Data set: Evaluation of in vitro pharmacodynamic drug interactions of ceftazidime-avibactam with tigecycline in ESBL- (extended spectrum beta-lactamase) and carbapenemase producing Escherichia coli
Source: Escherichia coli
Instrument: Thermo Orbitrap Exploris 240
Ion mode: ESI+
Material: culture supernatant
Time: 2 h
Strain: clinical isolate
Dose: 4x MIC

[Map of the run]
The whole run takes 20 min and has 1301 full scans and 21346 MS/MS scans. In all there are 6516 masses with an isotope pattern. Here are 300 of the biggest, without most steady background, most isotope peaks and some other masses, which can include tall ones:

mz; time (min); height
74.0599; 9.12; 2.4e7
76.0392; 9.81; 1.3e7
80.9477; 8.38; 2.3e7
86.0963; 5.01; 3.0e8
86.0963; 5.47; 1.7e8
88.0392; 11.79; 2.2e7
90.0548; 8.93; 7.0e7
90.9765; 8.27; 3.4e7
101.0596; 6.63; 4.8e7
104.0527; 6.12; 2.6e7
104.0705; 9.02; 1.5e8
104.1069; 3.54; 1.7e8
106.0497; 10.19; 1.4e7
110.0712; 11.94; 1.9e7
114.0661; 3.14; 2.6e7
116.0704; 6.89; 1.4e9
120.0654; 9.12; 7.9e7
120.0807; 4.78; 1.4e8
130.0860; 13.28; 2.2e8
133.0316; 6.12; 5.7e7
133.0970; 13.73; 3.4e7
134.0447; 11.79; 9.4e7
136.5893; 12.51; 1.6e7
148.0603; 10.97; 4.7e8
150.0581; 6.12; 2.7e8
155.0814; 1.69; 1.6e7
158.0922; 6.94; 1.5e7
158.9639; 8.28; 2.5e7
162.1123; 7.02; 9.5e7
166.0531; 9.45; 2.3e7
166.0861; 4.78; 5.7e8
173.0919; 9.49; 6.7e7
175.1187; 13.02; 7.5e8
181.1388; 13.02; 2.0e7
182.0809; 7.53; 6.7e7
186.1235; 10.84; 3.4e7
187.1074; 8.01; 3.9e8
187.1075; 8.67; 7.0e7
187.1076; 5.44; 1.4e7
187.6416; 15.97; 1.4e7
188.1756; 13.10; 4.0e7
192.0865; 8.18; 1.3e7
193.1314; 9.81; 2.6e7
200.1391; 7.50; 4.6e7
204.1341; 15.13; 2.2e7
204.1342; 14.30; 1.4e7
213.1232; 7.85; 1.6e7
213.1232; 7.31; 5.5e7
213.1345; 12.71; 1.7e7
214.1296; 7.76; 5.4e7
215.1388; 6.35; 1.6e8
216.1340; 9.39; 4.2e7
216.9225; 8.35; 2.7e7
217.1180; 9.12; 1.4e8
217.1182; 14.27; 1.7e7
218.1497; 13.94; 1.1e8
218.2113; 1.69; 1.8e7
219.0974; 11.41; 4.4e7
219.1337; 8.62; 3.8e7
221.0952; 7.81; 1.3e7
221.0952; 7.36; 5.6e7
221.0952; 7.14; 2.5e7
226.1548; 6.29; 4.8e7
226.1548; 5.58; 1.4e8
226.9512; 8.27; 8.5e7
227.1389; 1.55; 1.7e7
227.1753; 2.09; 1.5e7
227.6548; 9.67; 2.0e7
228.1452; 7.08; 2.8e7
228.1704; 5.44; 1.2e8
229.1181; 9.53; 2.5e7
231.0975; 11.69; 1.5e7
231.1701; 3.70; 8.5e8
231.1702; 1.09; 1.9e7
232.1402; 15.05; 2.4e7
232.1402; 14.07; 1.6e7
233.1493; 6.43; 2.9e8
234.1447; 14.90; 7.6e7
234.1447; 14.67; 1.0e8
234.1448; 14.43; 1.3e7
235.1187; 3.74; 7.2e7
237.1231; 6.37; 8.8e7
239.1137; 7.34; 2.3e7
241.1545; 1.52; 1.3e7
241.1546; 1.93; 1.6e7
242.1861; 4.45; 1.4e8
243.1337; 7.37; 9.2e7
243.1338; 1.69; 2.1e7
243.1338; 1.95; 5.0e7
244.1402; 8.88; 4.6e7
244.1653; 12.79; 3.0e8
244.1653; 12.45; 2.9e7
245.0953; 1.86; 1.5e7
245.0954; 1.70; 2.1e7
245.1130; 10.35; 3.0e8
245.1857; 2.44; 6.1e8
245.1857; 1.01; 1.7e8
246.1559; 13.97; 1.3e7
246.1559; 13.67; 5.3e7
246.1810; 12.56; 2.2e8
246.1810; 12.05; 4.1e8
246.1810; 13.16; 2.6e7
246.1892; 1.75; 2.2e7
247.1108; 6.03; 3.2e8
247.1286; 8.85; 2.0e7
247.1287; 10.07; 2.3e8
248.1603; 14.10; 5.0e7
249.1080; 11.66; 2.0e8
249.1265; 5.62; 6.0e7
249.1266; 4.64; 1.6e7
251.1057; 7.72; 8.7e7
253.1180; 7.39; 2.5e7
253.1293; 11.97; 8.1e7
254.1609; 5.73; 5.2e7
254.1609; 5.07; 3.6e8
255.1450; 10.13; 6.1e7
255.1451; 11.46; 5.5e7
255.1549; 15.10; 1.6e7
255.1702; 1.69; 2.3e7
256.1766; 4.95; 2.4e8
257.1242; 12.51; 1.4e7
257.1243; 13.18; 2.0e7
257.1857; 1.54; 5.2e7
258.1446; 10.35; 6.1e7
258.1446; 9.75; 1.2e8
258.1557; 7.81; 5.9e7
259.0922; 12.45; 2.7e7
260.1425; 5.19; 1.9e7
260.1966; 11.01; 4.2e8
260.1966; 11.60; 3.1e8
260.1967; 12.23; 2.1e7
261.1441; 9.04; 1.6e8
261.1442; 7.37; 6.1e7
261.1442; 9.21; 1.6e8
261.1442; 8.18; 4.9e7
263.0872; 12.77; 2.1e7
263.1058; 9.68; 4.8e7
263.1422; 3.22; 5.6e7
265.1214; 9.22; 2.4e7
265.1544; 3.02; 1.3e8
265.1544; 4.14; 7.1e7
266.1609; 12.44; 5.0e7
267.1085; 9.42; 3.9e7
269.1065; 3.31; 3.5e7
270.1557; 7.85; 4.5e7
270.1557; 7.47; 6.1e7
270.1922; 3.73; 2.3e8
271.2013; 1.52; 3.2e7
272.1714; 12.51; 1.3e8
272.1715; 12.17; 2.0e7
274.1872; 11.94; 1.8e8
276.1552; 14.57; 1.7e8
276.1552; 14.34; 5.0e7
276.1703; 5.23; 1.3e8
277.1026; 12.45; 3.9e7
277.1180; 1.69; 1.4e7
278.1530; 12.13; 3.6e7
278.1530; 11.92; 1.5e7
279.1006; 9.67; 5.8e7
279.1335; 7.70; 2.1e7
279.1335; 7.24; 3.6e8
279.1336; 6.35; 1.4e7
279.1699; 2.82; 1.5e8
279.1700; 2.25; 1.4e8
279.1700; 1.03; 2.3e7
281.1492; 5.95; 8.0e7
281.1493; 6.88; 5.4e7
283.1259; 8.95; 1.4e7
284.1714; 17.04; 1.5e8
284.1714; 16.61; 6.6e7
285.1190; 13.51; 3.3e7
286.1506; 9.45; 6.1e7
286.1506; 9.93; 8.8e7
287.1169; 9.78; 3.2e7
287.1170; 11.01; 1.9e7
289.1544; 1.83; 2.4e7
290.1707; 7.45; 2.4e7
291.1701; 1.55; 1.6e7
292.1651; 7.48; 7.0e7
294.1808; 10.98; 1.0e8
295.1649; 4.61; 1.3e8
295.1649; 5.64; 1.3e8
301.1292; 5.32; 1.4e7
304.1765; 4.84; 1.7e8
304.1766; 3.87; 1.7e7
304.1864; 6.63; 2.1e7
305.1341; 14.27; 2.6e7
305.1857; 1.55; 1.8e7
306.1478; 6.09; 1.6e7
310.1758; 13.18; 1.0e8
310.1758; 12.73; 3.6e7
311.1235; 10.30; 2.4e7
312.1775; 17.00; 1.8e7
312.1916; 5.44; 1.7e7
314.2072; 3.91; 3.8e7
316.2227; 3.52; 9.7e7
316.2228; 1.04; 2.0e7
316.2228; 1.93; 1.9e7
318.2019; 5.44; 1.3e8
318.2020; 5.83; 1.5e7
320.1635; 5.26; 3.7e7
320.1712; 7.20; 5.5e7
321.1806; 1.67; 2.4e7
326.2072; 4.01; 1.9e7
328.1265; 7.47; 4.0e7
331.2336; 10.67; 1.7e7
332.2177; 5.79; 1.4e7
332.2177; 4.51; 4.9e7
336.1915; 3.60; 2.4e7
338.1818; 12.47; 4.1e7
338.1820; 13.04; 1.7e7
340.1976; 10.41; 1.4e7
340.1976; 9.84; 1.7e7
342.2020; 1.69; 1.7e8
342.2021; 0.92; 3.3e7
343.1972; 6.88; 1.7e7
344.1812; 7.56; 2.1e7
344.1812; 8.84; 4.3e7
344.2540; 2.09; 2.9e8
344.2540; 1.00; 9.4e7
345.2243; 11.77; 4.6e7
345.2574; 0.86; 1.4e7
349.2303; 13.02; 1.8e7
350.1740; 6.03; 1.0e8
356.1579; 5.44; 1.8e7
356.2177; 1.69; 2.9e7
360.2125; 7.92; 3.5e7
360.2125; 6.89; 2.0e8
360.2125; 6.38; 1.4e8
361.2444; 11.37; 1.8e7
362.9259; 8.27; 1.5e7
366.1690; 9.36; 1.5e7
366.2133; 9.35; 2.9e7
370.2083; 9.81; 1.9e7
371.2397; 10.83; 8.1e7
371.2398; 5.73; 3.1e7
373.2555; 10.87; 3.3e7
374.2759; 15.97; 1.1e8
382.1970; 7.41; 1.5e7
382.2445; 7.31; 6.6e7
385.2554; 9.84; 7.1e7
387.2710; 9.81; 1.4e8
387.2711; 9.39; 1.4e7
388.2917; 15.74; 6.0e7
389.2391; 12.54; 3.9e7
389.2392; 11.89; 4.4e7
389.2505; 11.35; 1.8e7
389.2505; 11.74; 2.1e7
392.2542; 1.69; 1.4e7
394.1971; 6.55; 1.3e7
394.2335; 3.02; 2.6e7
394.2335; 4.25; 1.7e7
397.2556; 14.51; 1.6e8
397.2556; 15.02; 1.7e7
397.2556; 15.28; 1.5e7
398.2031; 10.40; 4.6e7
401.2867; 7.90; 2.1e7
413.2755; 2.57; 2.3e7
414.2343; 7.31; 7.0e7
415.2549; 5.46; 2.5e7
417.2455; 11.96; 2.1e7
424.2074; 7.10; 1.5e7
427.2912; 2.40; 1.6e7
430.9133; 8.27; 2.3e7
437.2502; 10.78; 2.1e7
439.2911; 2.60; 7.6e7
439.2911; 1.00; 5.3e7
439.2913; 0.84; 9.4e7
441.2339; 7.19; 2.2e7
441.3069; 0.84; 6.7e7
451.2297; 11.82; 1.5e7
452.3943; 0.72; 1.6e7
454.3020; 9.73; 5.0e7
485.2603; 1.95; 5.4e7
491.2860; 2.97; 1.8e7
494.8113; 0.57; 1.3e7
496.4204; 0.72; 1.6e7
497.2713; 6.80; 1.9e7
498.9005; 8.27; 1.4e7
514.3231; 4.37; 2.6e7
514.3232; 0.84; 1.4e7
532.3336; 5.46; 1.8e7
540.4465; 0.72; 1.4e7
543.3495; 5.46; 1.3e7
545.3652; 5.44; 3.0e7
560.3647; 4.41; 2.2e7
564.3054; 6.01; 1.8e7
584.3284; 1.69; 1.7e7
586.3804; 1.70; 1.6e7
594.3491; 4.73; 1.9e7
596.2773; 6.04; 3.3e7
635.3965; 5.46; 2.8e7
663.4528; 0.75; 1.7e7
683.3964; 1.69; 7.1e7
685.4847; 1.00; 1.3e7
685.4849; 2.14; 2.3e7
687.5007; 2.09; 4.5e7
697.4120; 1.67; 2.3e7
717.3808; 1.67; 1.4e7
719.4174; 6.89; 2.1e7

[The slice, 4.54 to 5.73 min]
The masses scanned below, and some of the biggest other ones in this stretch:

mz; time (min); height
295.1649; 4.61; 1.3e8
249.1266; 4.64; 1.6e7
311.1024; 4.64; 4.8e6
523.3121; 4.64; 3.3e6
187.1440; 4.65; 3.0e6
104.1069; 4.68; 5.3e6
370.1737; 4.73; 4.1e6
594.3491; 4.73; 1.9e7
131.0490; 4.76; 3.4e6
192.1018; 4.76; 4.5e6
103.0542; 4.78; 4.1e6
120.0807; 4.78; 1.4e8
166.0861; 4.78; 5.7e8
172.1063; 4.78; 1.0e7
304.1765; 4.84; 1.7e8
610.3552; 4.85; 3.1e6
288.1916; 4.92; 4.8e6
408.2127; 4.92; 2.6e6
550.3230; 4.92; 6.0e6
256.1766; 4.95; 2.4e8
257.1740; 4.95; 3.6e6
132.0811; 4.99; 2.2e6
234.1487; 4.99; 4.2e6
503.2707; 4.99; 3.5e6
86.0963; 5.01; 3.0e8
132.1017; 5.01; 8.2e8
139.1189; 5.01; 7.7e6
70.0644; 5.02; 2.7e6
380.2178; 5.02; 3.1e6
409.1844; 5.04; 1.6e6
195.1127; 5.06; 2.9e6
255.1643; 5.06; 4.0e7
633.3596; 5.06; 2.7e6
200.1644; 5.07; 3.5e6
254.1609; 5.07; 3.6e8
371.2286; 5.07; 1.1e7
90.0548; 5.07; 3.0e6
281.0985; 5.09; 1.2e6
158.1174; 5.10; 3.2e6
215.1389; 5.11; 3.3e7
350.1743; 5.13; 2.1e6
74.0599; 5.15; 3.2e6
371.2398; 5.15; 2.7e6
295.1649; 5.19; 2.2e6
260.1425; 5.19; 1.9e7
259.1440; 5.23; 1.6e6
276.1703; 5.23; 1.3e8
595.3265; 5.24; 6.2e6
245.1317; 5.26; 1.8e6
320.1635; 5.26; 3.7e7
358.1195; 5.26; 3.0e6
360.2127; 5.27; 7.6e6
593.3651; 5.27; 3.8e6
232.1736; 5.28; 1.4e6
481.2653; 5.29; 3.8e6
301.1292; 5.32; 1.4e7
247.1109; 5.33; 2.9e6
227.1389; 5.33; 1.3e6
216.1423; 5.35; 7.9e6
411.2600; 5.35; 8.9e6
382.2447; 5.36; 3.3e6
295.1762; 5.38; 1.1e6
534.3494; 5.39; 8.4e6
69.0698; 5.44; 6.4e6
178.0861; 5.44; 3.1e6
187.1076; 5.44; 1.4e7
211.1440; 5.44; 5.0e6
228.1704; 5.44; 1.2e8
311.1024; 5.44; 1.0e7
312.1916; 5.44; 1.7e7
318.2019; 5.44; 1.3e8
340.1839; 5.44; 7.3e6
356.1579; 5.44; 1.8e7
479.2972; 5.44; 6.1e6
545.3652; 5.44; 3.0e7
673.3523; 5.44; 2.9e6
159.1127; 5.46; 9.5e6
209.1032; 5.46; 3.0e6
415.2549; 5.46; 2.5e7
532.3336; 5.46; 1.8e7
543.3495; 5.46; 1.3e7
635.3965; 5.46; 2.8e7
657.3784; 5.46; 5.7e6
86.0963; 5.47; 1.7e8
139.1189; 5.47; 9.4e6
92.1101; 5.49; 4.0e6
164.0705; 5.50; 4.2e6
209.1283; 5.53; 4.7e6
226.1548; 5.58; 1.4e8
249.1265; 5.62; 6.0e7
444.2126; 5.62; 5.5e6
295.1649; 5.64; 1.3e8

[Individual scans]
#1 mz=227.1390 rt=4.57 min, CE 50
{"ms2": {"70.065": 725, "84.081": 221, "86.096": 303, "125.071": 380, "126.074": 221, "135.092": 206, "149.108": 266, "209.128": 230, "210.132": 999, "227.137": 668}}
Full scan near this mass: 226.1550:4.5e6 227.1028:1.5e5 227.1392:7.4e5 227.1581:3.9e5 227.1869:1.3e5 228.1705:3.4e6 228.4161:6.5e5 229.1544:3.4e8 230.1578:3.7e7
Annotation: Losses from the precursor: H2O to 209.128. Fragments with one fitting formula: 135.092 C8H11N2+, 125.071 C6H9N2O+, 86.096 C5H12N+, 84.081 C5H10N+, 70.065 C4H8N+.

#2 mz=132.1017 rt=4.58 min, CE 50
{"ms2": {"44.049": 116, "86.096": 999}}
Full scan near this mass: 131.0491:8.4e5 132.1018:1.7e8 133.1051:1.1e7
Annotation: [M+H]+ of C6H13NO2; probably Leucine, CC(C)CC(N)C(=O)O or a near isomer. Class: Carboxylic acids and derivatives.
Peak formulas, by exact mass: 44.049 C2H6N+ (loss of C4H8O2); 86.096 C5H12N+ (loss of CH2O2)

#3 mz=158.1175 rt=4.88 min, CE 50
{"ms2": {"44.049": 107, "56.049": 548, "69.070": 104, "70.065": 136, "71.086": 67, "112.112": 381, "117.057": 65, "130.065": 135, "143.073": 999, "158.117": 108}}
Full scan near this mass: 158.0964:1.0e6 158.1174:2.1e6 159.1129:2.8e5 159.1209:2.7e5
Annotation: Ion C8H16NO2+, likely [M+H]+ of C8H15NO2; structure open. Class: Carboxylic acids and derivatives.
Peak formulas, by exact mass: 44.049 C2H6N+ (loss of C6H10O2); 56.049 C3H6N+ (loss of C5H10O2); 69.070 C5H9+ (loss of C3H7NO2); 70.065 C4H8N+ (loss of C4H8O2); 71.086 C5H11+ (loss of C3H5NO2); 112.112 C7H14N+ (loss of CH2O2); 158.117 precursor

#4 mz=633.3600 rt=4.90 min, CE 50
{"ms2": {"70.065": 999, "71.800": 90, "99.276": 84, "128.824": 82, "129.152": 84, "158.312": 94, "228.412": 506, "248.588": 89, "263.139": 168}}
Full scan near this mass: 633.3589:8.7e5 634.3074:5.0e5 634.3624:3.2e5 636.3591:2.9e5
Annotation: Best ion formula, uncertain: C31H49N6O8+. A better scan would help confirm this.
Peak formulas, by exact mass: 70.065 C4H8N+; 263.139 C14H19N2O3+

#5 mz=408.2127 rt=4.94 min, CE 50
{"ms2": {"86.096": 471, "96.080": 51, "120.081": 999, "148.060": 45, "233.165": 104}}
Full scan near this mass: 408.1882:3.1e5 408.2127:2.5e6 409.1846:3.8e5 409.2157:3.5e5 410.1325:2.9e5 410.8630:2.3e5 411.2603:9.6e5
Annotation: Ion C20H30N3O6+, likely [M+H]+ of C20H29N3O6; structure open. Class: Polypeptides.
Ranked candidates for C20H29N3O6 [M+H]+: Leu-Phe-Glu, CC(C)CC(N)C(=O)NC(Cc1ccccc1)C(=O)NC(CCC(=O)O)C(=O)O, p=28%; Ile-Phe-Glu, CCC(C)C(N)C(=O)NC(Cc1ccccc1)C(=O)NC(CCC(=O)O)C(=O)O, p=17%; something else, p=55%
Peak formulas, by exact mass: 86.096 C5H12N+; 96.080 C6H10N+; 120.081 C8H10N+; 148.060 C5H10NO4+; 233.165 C14H21N2O+ (loss of C6H9NO5)

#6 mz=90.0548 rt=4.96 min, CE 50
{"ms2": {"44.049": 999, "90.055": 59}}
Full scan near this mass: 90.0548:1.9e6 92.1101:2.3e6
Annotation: The ion is C3H8NO2+. A better scan would help confirm this.
Ranked candidates for C3H7NO2 [M+H]+: Alanine, CC(N)C(=O)O, p=10%; Sarcosine, CNCC(=O)O, p=5%; beta-Alanine, NCCC(=O)O, p=4%; something else, p=81%
Peak formulas, by exact mass: 44.049 C2H6N+ (loss of CH2O2); 90.055 precursor

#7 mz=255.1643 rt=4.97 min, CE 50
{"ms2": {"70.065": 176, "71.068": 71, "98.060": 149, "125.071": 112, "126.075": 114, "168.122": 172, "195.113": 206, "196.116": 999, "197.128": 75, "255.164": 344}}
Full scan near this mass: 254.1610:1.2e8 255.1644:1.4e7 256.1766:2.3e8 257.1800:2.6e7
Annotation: The ion is C11H20N5O2+. What was isolated is the M+1 isotope of that ion.

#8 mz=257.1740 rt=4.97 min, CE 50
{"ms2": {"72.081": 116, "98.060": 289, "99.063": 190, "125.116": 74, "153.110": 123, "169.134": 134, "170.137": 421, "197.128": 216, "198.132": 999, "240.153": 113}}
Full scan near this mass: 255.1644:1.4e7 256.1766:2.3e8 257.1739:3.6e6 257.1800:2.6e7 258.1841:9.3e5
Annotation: Fragments with one fitting formula: 72.081 C4H10N+. The spectrum may be mixed.

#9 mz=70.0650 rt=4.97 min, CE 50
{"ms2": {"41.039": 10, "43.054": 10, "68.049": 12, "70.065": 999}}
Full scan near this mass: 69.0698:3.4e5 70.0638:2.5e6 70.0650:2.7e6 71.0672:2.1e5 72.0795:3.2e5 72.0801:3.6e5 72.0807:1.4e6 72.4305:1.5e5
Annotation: The ion is C4H8N+.
Peak formulas, by exact mass: 41.039 C3H5+ (loss of CH3N); 43.054 C3H7+ (loss of HCN); 70.065 precursor

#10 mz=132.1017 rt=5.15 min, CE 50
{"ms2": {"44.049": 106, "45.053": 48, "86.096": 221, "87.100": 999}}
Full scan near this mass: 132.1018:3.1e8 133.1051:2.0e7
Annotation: The ion is C6H14NO2+. May be an in-source fragment. Some main peaks are unassigned, so the spectrum may be mixed.

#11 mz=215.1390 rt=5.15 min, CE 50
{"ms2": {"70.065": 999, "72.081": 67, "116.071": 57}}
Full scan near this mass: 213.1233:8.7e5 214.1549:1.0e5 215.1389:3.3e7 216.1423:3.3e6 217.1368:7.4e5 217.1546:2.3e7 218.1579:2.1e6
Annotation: [M+H]+ of C10H18N2O3; probably H-Pro-Val-OH, CC(C)C(NC(=O)C1CCCN1)C(=O)O or a near isomer. Class: Carboxylic acids and derivatives.
Peak formulas, by exact mass: 70.065 C4H8N+ (loss of C6H11NO3); 72.081 C4H10N+ (loss of C6H9NO3); 116.071 C5H10NO2+ (loss of C5H9NO)

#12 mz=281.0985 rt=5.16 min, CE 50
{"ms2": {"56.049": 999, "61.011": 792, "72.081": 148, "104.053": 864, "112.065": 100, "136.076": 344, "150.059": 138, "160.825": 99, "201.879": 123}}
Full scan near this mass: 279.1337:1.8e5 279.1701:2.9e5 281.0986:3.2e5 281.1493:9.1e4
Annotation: [M+H]+ of C10H20N2O3S2; probably H-met-met-oh, CSCCC(N)C(=O)NC(CCSC)C(=O)O or a near isomer. Class: Carboxylic acids and derivatives.
Peak formulas, by exact mass: 56.049 C3H6N+; 61.011 C2H5S+; 72.081 C4H10N+; 104.053 C4H10NS+ (loss of C6H11NO3S); 136.076 C8H10NO+; 150.059 C5H12NO2S+ (loss of C5H9NOS)

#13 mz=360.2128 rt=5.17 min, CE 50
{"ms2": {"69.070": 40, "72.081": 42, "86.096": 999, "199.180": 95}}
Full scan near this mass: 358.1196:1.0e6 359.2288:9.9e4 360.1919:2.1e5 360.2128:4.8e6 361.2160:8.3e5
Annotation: Ion C16H30N3O6+, likely [M+H]+ of C16H29N3O6; structure open.
Ranked candidates for C16H29N3O6 [M+H]+: Ile-Ile-Asp, CCC(C)C(N)C(=O)NC(C(=O)NC(CC(=O)O)C(=O)O)C(C)CC, p=11%; Ile-Leu-Asp, CCC(C)C(N)C(=O)NC(CC(C)C)C(=O)NC(CC(=O)O)C(=O)O, p=9%; Leu-Ile-Asp, CCC(C)C(NC(=O)C(N)CC(C)C)C(=O)NC(CC(=O)O)C(=O)O, p=8%; Leu-Leu-Asp, CC(C)CC(N)C(=O)NC(CC(C)C)C(=O)NC(CC(=O)O)C(=O)O, p=6%; something else, p=66%
Peak formulas, by exact mass: 69.070 C5H9+; 72.081 C4H10N+; 86.096 C5H12N+; 199.180 C11H23N2O+ (loss of C5H7NO5)

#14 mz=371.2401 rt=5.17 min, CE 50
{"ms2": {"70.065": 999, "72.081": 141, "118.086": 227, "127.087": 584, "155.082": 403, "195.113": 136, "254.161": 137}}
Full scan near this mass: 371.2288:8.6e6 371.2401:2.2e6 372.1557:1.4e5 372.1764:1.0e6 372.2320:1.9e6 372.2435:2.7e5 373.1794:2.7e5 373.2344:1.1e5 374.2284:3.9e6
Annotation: Fragments with one fitting formula: 155.082 C7H11N2O2+, 127.087 C6H11N2O+, 118.086 C5H12NO2+, 72.081 C4H10N+, 70.065 C4H8N+. Candidate ion formulas, none certain: C16H31N6O4+ 0.41. The spectrum may be mixed.

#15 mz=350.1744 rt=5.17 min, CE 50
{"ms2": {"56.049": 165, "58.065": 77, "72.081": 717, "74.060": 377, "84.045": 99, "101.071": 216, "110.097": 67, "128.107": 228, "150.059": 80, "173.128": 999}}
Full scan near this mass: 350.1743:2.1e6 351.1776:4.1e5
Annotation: Tentatively Thr-Val-Met, CSCCC(NC(=O)C(NC(=O)C(N)C(C)O)C(C)C)C(=O)O or a related isomer (C14H27N3O5S, [M+H]+). Class: Carboxylic acids and derivatives.
Peak formulas, by exact mass: 56.049 C3H6N+; 58.065 C3H8N+; 72.081 C4H10N+; 74.060 C3H8NO+; 84.045 C4H6NO+; 101.071 C4H9N2O+; 110.097 C7H12N+; 128.107 C7H14NO+; 150.059 C5H12NO2S+; 173.128 C8H17N2O2+ (loss of C6H11NO3S)

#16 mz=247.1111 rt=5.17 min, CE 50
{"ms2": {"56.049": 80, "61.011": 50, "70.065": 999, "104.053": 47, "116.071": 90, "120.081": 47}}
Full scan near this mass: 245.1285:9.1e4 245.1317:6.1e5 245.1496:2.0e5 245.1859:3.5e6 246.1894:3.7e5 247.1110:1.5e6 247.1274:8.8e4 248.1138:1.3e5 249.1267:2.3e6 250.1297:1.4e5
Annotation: [M+H]+ of C10H18N2O3S; probably Methionylproline, CSCCC(N)C(=O)N1CCCC1C(=O)O or a near isomer. Class: Carboxylic acids and derivatives.
Peak formulas, by exact mass: 56.049 C3H6N+ (loss of C7H13NO3S); 61.011 C2H5S+ (loss of C8H14N2O3); 70.065 C4H8N+ (loss of C6H11NO3S); 104.053 C4H10NS+ (loss of C6H9NO3); 116.071 C5H10NO2+ (loss of C5H9NOS); 120.081 C8H10N+

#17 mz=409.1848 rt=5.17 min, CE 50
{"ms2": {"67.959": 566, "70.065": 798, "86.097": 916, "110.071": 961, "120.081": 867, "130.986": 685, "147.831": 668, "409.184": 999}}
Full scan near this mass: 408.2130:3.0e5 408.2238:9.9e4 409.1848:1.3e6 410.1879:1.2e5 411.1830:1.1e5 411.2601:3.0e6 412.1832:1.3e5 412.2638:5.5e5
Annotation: Ion C17H30KN4O5+, likely [M+K]+ of C17H30N4O5; structure open. This ion alone may not settle the call.
Peak formulas, by exact mass: 70.065 C4H8N+; 86.097 C5H12N+; 110.071 C5H8N3+; 120.081 C8H10N+; 409.184 precursor

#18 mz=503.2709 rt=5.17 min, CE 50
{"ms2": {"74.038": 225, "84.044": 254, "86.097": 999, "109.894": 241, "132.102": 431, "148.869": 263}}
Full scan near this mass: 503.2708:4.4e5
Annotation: Best ion formula, uncertain: C22H39N4O9+.
Peak formulas, by exact mass: 84.044 C4H6NO+; 86.097 C5H12N+; 132.102 C6H14NO2+

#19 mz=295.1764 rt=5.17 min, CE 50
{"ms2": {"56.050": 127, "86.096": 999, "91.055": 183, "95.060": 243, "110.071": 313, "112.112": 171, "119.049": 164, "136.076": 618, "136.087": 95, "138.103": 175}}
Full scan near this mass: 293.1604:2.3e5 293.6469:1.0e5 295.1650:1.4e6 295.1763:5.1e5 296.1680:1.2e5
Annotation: Best ion formula, uncertain: C14H23N4O3+. This spectrum alone may not be enough to confirm it. The spectrum may be mixed.
Peak formulas, by exact mass: 56.050 C3H6N+; 86.096 C5H12N+; 91.055 C7H7+; 95.060 C5H7N2+; 110.071 C5H8N3+ (loss of C9H15NO3); 112.112 C7H14N+ (loss of C7H9N3O3); 119.049 C8H7O+ (loss of C6H16N4O2); 136.076 C8H10NO+ (loss of C6H13N3O2); 136.087 C7H10N3+ (loss of C7H13NO3); 138.103 C7H12N3+ (loss of C7H11NO3)

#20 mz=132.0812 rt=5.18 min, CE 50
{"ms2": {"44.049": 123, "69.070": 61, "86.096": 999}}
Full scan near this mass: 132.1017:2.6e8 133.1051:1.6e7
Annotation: Best ion formula, uncertain: C9H10N+. May be an in-source fragment. Some main peaks are unassigned, so the spectrum may be mixed. The spectrum may be mixed.

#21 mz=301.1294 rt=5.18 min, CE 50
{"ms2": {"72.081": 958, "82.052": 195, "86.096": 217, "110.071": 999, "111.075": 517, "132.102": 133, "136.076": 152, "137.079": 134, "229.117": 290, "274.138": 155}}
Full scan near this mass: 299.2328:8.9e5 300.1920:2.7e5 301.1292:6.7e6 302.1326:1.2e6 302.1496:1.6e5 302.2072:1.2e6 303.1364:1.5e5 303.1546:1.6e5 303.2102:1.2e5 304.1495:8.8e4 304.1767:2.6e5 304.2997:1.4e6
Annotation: Ion C15H17N4O3+, likely [M+H]+ of C15H16N4O3; structure open. Class: Carboxylic acids and derivatives. A better scan would help confirm this.
Ranked candidates: O=C1NC(Cc2cnc[nH]2)C(=O)NC1Cc1ccc(O)cc1 as [M+H]+ (in silico), p=17%; YH dipeptide, NC(Cc1ccc(O)cc1)C(=O)NC(Cc1cnc[nH]1)C(=O)O as [M+H-H2O]+, p=5%; something else, p=78%
Peak formulas, by exact mass: 72.081 C4H10N+; 86.096 C5H12N+; 110.071 C5H8N3+ (loss of C10H9NO3); 136.076 C8H10NO+ (loss of C7H7N3O2)

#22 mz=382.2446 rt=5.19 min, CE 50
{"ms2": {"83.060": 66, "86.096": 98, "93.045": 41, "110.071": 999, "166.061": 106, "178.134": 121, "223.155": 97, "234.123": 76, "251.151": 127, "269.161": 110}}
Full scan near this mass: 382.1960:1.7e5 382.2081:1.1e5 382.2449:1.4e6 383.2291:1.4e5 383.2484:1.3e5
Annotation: Ion C18H32N5O4+, likely [M+H]+ of C18H31N5O4; structure open. Class: Polypeptides.
Ranked candidates for C18H31N5O4 [M+H]+: CC(C)CC(N)C(=O)NC(Cc1cnc[nH]1)C(=O)NC(CC(C)C)C(=O)O, p=15%; CCC(C)C(NC(=O)C(Cc1cnc[nH]1)NC(=O)C(N)CC(C)C)C(=O)O, p=9%; CCC(C)C(N)C(=O)NC(Cc1cnc[nH]1)C(=O)NC(CC(C)C)C(=O)O, p=5%; CCC(C)C(N)C(=O)NC(Cc1cnc[nH]1)C(=O)NC(C(=O)O)C(C)CC, p=4%; something else, p=67%
Peak formulas, by exact mass: 83.060 C4H7N2+; 86.096 C5H12N+; 93.045 C5H5N2+; 110.071 C5H8N3+; 166.061 C7H8N3O2+; 178.134 C10H16N3+; 223.155 C11H19N4O+ (loss of C7H13NO3); 234.123 C12H16N3O2+ (loss of C6H16N2O2); 251.151 C12H19N4O2+ (loss of C6H13NO2); 269.161 C12H21N4O3+ (loss of C6H11NO)

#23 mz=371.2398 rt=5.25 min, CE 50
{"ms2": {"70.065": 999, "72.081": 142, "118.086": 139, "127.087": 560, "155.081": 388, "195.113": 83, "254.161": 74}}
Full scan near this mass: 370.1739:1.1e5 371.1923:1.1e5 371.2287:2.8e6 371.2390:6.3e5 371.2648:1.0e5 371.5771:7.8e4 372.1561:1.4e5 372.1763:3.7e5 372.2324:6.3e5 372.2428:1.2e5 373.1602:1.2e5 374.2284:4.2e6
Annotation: Candidate ion formulas, none certain: C16H31N6O4+ 0.64. Top candidate: [M+H]+ of C16H30N6O4. Under C16H31N6O4+: fragments: 254.161 C11H20N5O2+, 195.113 C10H15N2O2+, 155.081 C7H11N2O2+, 127.087 C6H11N2O+, 118.086 C5H12NO2+, 72.081 C4H10N+, 70.065 C4H8N+. The spectrum may be mixed.

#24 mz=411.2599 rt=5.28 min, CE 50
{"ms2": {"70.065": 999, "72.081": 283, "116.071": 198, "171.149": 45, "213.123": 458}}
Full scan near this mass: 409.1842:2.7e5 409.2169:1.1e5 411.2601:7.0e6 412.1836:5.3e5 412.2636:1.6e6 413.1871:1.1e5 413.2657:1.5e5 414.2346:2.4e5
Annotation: Tentatively CC(C)C(N)C(=O)NC(C(=O)N1CCCC1C(=O)N1CCCC1C(=O)O)C(C)C or a related isomer (C20H34N4O5, [M+H]+).
Peak formulas, by exact mass: 70.065 C4H8N+; 72.081 C4H10N+; 116.071 C5H10NO2+; 171.149 C9H19N2O+; 213.123 C10H17N2O3+ (loss of C10H18N2O2)

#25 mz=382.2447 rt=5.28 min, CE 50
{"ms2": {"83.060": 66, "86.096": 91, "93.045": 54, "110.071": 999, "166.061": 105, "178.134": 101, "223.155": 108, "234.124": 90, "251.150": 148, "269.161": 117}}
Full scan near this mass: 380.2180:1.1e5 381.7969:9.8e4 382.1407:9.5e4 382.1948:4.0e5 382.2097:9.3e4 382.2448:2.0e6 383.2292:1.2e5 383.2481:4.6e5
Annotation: Ion C18H32N5O4+, likely [M+H]+ of C18H31N5O4; structure open. Class: Polypeptides.
Ranked candidates for C18H31N5O4 [M+H]+: CC(C)CC(N)C(=O)NC(Cc1cnc[nH]1)C(=O)NC(CC(C)C)C(=O)O, p=15%; CCC(C)C(NC(=O)C(Cc1cnc[nH]1)NC(=O)C(N)CC(C)C)C(=O)O, p=9%; CCC(C)C(N)C(=O)NC(Cc1cnc[nH]1)C(=O)NC(CC(C)C)C(=O)O, p=5%; CCC(C)C(N)C(=O)NC(Cc1cnc[nH]1)C(=O)NC(C(=O)O)C(C)CC, p=4%; something else, p=67%
Peak formulas, by exact mass: 83.060 C4H7N2+; 86.096 C5H12N+; 93.045 C5H5N2+; 110.071 C5H8N3+; 166.061 C7H8N3O2+; 178.134 C10H16N3+; 223.155 C11H19N4O+ (loss of C7H13NO3); 234.124 C12H16N3O2+ (loss of C6H16N2O2); 251.150 C12H19N4O2+ (loss of C6H13NO2); 269.161 C12H21N4O3+ (loss of C6H11NO)

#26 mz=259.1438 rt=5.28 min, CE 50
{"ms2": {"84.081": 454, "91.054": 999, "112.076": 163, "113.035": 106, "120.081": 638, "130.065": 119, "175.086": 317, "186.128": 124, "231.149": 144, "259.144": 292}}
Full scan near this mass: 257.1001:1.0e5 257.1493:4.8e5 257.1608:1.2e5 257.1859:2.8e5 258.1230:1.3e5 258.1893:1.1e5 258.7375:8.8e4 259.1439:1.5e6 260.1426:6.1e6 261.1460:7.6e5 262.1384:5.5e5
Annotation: Ion C15H19N2O2+, likely [M+H]+ of C15H18N2O2; structure open. Class: Carboxylic acids and derivatives.
Peak formulas, by exact mass: 84.081 C5H10N+ (loss of C10H9NO2); 91.054 C7H7+ (loss of C8H12N2O2); 112.076 C6H10NO+ (loss of C9H9NO); 113.035 C4H5N2O2+ (loss of C11H14); 120.081 C8H10N+ (loss of C7H9NO2); 130.065 C9H8N+ (loss of C6H11NO2); 175.086 C10H11N2O+ (loss of C5H8O); 186.128 C13H16N+ (loss of C2H3NO2); 231.149 C14H19N2O+ (loss of CO); 259.144 precursor

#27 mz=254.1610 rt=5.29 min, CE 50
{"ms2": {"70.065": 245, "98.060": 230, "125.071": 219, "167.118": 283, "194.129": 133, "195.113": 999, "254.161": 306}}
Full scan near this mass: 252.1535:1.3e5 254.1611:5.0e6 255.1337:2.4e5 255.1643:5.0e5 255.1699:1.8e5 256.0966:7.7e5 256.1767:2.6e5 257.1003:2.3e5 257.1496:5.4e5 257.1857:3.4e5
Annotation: Tentatively Verpacamide A, NC(N)=NCCCC1NC(=O)C2CCCN2C1=O or a related isomer (C11H19N5O2, [M+H]+).
Peak formulas, by exact mass: 70.065 C4H8N+ (loss of C7H12N4O2); 98.060 C5H8NO+ (loss of C6H12N4O); 125.071 C6H9N2O+ (loss of C5H11N3O); 167.118 C9H15N2O+ (loss of C2H5N3O); 194.129 C10H16N3O+ (loss of CH4N2O); 195.113 C10H15N2O2+ (loss of CH5N3); 254.161 precursor

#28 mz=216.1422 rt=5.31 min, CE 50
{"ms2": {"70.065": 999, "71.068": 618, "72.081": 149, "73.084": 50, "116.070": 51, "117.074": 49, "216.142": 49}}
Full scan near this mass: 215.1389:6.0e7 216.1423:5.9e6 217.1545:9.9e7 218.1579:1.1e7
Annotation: [M+H]+ of C10H18N2O3; probably H-Pro-Val-OH, CC(C)C(NC(=O)C1CCCN1)C(=O)O or a near isomer. Class: Carboxylic acids and derivatives. What was isolated is the M+1 isotope of that ion.

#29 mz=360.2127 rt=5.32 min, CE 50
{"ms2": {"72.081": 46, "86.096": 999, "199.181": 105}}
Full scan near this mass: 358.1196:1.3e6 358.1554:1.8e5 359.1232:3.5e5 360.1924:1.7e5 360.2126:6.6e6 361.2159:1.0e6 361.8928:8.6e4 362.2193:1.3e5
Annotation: Ion C16H30N3O6+, likely [M+H]+ of C16H29N3O6; structure open.
Ranked candidates for C16H29N3O6 [M+H]+: Ile-Ile-Asp, CCC(C)C(N)C(=O)NC(C(=O)NC(CC(=O)O)C(=O)O)C(C)CC, p=11%; Ile-Leu-Asp, CCC(C)C(N)C(=O)NC(CC(C)C)C(=O)NC(CC(=O)O)C(=O)O, p=9%; Leu-Ile-Asp, CCC(C)C(NC(=O)C(N)CC(C)C)C(=O)NC(CC(=O)O)C(=O)O, p=8%; Leu-Leu-Asp, CC(C)CC(N)C(=O)NC(CC(C)C)C(=O)NC(CC(=O)O)C(=O)O, p=6%; something else, p=66%
Peak formulas, by exact mass: 72.081 C4H10N+; 86.096 C5H12N+; 199.181 C11H23N2O+ (loss of C5H7NO5)

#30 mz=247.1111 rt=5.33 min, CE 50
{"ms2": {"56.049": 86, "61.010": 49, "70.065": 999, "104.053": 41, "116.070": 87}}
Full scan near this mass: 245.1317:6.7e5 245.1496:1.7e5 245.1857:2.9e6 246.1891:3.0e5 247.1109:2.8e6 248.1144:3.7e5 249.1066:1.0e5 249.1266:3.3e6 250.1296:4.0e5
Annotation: [M+H]+ of C10H18N2O3S; probably Methionylproline, CSCCC(N)C(=O)N1CCCC1C(=O)O or a near isomer. Class: Carboxylic acids and derivatives.
Peak formulas, by exact mass: 56.049 C3H6N+ (loss of C7H13NO3S); 61.010 C2H5S+ (loss of C8H14N2O3); 70.065 C4H8N+ (loss of C6H11NO3S); 104.053 C4H10NS+ (loss of C6H9NO3); 116.070 C5H10NO2+ (loss of C5H9NOS)

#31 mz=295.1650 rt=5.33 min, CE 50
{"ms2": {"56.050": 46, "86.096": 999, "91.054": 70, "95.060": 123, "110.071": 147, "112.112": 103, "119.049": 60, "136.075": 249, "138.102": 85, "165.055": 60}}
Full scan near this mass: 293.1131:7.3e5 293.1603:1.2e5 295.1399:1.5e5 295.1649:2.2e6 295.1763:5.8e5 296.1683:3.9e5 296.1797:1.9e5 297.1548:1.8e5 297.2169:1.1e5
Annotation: Tentatively H-Tyr-Ile-OH, CCC(C)C(NC(=O)C(N)Cc1ccc(O)cc1)C(=O)O or a related isomer (C15H22N2O4, [M+H]+). Class: Carboxylic acids and derivatives.
Ranked candidates for C15H22N2O4 [M+H]+: H-Tyr-Ile-OH, CCC(C)C(NC(=O)C(N)Cc1ccc(O)cc1)C(=O)O, p=24%; H-Tyr-Leu-OH, CC(C)CC(NC(=O)C(N)Cc1ccc(O)cc1)C(=O)O, p=7%; something else, p=69%
Peak formulas, by exact mass: 56.050 C3H6N+; 86.096 C5H12N+; 91.054 C7H7+; 95.060 C5H7N2+; 112.112 C7H14N+ (loss of C8H9NO4); 119.049 C8H7O+ (loss of C7H16N2O3); 136.075 C8H10NO+ (loss of C7H13NO3); 165.055 C9H9O3+ (loss of C6H14N2O)

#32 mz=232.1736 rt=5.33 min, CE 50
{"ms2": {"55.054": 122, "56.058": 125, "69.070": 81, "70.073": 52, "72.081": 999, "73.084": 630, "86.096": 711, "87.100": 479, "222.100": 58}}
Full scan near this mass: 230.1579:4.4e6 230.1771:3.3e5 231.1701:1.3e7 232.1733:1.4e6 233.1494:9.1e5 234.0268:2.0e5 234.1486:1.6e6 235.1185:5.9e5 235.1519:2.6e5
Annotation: Tentatively ValylIsoleucine, CCC(C)C(NC(=O)C(N)C(C)C)C(=O)O or a related isomer (C11H22N2O3, [M+H]+). What was isolated is the M+1 isotope of that ion.

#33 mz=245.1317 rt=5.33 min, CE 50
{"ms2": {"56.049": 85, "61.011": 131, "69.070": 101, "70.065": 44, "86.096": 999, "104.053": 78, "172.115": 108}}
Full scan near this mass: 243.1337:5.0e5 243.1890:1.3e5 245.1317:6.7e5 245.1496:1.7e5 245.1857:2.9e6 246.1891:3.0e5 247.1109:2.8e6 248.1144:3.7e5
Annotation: Ion C11H21N2O2S+, likely [M+H]+ of C11H20N2O2S; structure open. The spectrum may be mixed.
Ranked candidates for C11H20N2O2S [M+H]+: 3-butan-2-yl-6-(2-methylsulfanylethyl)piperazine-2,5-dione, CCC(C)C1NC(=O)C(CCSC)NC1=O (in silico), p=8%; cyclo(L-leucyl-methionyl), CSCCC1NC(=O)C(CC(C)C)NC1=O, p=5%; something else, p=87%
Peak formulas, by exact mass: 56.049 C3H6N+ (loss of C8H15NO2S); 61.011 C2H5S+ (loss of C9H16N2O2); 69.070 C5H9+ (loss of C6H12N2O2S); 70.065 C4H8N+ (loss of C7H13NO2S); 86.096 C5H12N+ (loss of C6H9NO2S); 104.053 C4H10NS+ (loss of C7H11NO2); 172.115 C9H18NS+ (loss of C2H3NO2)

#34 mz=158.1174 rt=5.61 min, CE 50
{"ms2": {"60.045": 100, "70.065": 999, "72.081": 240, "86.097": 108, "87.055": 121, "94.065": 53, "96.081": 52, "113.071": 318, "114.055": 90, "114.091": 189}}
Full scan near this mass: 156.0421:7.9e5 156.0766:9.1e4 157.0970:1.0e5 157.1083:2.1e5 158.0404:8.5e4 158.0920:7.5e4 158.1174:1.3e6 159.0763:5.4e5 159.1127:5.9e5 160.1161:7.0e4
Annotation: Ion C8H16NO2+, likely [M+H]+ of C8H15NO2; structure open.
Peak formulas, by exact mass: 60.045 C2H6NO+ (loss of C6H10O); 70.065 C4H8N+ (loss of C4H8O2); 72.081 C4H10N+ (loss of C4H6O2); 86.097 C5H12N+ (loss of C3H4O2); 94.065 C6H8N+; 96.081 C6H10N+ (loss of C2H6O2); 114.055 C5H8NO2+ (loss of C3H8); 114.091 C6H12NO+ (loss of C2H4O)

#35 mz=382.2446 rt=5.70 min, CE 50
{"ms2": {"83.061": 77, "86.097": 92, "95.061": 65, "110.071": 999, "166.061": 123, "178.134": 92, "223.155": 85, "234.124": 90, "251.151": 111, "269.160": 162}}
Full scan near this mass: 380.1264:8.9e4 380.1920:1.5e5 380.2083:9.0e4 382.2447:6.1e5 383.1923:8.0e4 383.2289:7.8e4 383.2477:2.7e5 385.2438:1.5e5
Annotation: Ion C18H32N5O4+, likely [M+H]+ of C18H31N5O4; structure open. Class: Polypeptides.
Ranked candidates for C18H31N5O4 [M+H]+: CC(C)CC(N)C(=O)NC(Cc1cnc[nH]1)C(=O)NC(CC(C)C)C(=O)O, p=15%; CCC(C)C(NC(=O)C(Cc1cnc[nH]1)NC(=O)C(N)CC(C)C)C(=O)O, p=9%; CCC(C)C(N)C(=O)NC(Cc1cnc[nH]1)C(=O)NC(CC(C)C)C(=O)O, p=5%; CCC(C)C(N)C(=O)NC(Cc1cnc[nH]1)C(=O)NC(C(=O)O)C(C)CC, p=4%; something else, p=67%
Peak formulas, by exact mass: 83.061 C4H7N2+; 86.097 C5H12N+; 95.061 C5H7N2+; 110.071 C5H8N3+; 166.061 C7H8N3O2+; 178.134 C10H16N3+; 223.155 C11H19N4O+ (loss of C7H13NO3); 234.124 C12H16N3O2+ (loss of C6H16N2O2); 251.151 C14H21NO3+•; 269.160 C12H21N4O3+ (loss of C6H11NO)

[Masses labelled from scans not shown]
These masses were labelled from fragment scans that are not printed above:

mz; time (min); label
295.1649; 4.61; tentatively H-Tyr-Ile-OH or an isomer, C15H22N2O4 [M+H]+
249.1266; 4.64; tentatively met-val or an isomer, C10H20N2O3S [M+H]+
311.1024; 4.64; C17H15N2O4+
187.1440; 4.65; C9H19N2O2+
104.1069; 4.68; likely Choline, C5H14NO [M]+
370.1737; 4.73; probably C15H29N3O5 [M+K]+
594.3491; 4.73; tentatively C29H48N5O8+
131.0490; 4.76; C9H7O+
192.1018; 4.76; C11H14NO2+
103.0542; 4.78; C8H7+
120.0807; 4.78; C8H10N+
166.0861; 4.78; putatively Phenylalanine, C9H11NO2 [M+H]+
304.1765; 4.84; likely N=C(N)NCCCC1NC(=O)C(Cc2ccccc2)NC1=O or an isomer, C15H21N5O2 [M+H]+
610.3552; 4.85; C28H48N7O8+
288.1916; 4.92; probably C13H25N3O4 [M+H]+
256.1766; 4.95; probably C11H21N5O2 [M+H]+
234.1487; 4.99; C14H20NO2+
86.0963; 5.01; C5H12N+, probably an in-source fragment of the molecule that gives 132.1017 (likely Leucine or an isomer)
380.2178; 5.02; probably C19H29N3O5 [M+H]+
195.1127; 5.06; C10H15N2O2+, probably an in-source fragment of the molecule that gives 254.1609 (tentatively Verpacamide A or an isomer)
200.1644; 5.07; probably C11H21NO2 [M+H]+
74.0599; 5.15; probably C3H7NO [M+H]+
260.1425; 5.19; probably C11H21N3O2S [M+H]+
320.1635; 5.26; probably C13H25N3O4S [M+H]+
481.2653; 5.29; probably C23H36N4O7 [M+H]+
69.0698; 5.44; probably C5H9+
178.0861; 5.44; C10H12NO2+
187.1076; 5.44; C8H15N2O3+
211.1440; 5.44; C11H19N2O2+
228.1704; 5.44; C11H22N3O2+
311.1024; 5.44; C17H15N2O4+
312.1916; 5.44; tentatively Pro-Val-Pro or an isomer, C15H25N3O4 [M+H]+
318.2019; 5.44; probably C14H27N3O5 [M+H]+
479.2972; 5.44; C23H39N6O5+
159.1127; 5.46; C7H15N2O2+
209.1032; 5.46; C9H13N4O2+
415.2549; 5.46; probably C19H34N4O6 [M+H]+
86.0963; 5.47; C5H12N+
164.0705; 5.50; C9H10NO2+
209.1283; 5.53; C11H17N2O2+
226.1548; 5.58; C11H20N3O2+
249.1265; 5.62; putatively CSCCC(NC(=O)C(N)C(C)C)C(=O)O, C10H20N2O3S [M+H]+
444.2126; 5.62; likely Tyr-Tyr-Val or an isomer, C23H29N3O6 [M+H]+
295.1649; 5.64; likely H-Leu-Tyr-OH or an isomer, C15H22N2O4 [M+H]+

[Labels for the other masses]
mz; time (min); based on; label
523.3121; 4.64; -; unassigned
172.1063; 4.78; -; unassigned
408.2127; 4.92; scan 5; probably C20H29N3O6 [M+H]+
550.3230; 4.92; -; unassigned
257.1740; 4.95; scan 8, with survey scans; probably an isotope peak of 256.1766
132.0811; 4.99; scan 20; tentatively C9H10N+ (the spectrum may be mixed)
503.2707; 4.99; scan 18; tentatively C22H39N4O9+
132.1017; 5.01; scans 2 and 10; likely Leucine or an isomer, C6H13NO2 [M+H]+
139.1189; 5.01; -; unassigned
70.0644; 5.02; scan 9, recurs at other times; C4H8N+ (perhaps background, or a peak's tail)
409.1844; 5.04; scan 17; probably C17H30N4O5 [M+K]+
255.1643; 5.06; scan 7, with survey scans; probably an isotope peak of 254.1609
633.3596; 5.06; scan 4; tentatively C31H49N6O8+
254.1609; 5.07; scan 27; tentatively Verpacamide A or an isomer, C11H19N5O2 [M+H]+
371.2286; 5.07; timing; probably [M+H]+ of the molecule that gives 409.1844 (C17H30N4O5)
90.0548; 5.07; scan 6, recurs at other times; probably C3H8NO2+ (perhaps background, or a peak's tail)
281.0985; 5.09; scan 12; likely H-met-met-oh or an isomer, C10H20N2O3S2 [M+H]+
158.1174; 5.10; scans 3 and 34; probably C8H15NO2 [M+H]+
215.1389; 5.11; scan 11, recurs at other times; likely H-Pro-Val-OH or an isomer, C10H18N2O3 [M+H]+ (perhaps background, or a peak's tail)
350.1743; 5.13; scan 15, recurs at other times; tentatively Thr-Val-Met or an isomer, C14H27N3O5S [M+H]+ (perhaps background, or a peak's tail)
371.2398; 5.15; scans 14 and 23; unassigned
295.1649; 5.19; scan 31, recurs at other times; tentatively H-Tyr-Ile-OH or an isomer, C15H22N2O4 [M+H]+ (perhaps background, or a peak's tail)
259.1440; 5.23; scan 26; probably C15H18N2O2 [M+H]+
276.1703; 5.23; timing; probably [M+NH4]+ of the molecule that gives 259.1440 (C15H18N2O2)
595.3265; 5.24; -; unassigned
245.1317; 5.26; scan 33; probably C11H20N2O2S [M+H]+ (the spectrum may be mixed)
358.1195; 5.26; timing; probably [M+K]+ of the molecule that gives 320.1635 (C13H25N3O4S)
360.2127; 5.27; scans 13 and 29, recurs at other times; probably C16H29N3O6 [M+H]+ (perhaps background, or a peak's tail)
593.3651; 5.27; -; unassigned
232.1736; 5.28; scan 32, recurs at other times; perhaps an isotope peak of C11H23N2O3+ (perhaps background, or a peak's tail)
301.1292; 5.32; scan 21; probably C15H16N4O3 [M+H]+
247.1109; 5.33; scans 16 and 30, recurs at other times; likely Methionylproline or an isomer, C10H18N2O3S [M+H]+ (perhaps background, or a peak's tail)
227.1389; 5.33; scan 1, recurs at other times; unassigned (perhaps background, or a peak's tail)
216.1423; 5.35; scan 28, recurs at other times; perhaps an isotope peak of C10H19N2O3+ (perhaps background, or a peak's tail)
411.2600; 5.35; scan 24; tentatively CC(C)C(N)C(=O)NC(C(=O)N1CCCC1C(=O)N1CCCC1C(=O)O)C(C)C or an isomer, C20H34N4O5 [M+H]+
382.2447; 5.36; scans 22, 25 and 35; probably C18H31N5O4 [M+H]+
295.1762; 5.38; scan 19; tentatively C14H23N4O3+ (the spectrum may be mixed)
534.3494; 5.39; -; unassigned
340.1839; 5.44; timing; probably [M+Na]+ of the molecule that gives 318.2019 (C14H27N3O5)
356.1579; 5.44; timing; probably [M+K]+ of the molecule that gives 318.2019 (C14H27N3O5)
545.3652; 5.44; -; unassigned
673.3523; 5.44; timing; probably [2M+K]+ of the molecule that gives 318.2019 (C14H27N3O5)
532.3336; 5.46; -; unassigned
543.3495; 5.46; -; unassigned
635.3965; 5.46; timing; probably [2M+H]+ of the molecule that gives 318.2019 (C14H27N3O5)
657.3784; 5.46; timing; probably [2M+Na]+ of the molecule that gives 318.2019 (C14H27N3O5)
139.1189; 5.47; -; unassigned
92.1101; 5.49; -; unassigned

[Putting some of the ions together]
- At 5.01 min, 2 masses probably come from one molecule, likely Leucine or an isomer (C6H13NO2): 132.1017 [M+H]+ and 86.0963 fragment.
- At 5.04 min, 2 masses probably come from one molecule, C17H30N4O5: 409.1844 [M+K]+ and 371.2286 [M+H]+.
- At 5.07 min, 2 masses probably come from one molecule, tentatively Verpacamide A or an isomer (C11H19N5O2): 254.1609 [M+H]+ and 195.1127 fragment.
- At 5.23 min, 2 masses probably come from one molecule, C15H18N2O2: 259.1440 [M+H]+ and 276.1703 [M+NH4]+.
- At 5.26 min, 2 masses probably come from one molecule, C13H25N3O4S: 320.1635 [M+H]+ and 358.1195 [M+K]+.
- At 5.44 min, 6 masses probably come from one molecule, C14H27N3O5: 318.2019 [M+H]+, 340.1839 [M+Na]+, 356.1579 [M+K]+, 635.3965 [2M+H]+, 657.3784 [2M+Na]+ and 673.3523 [2M+K]+.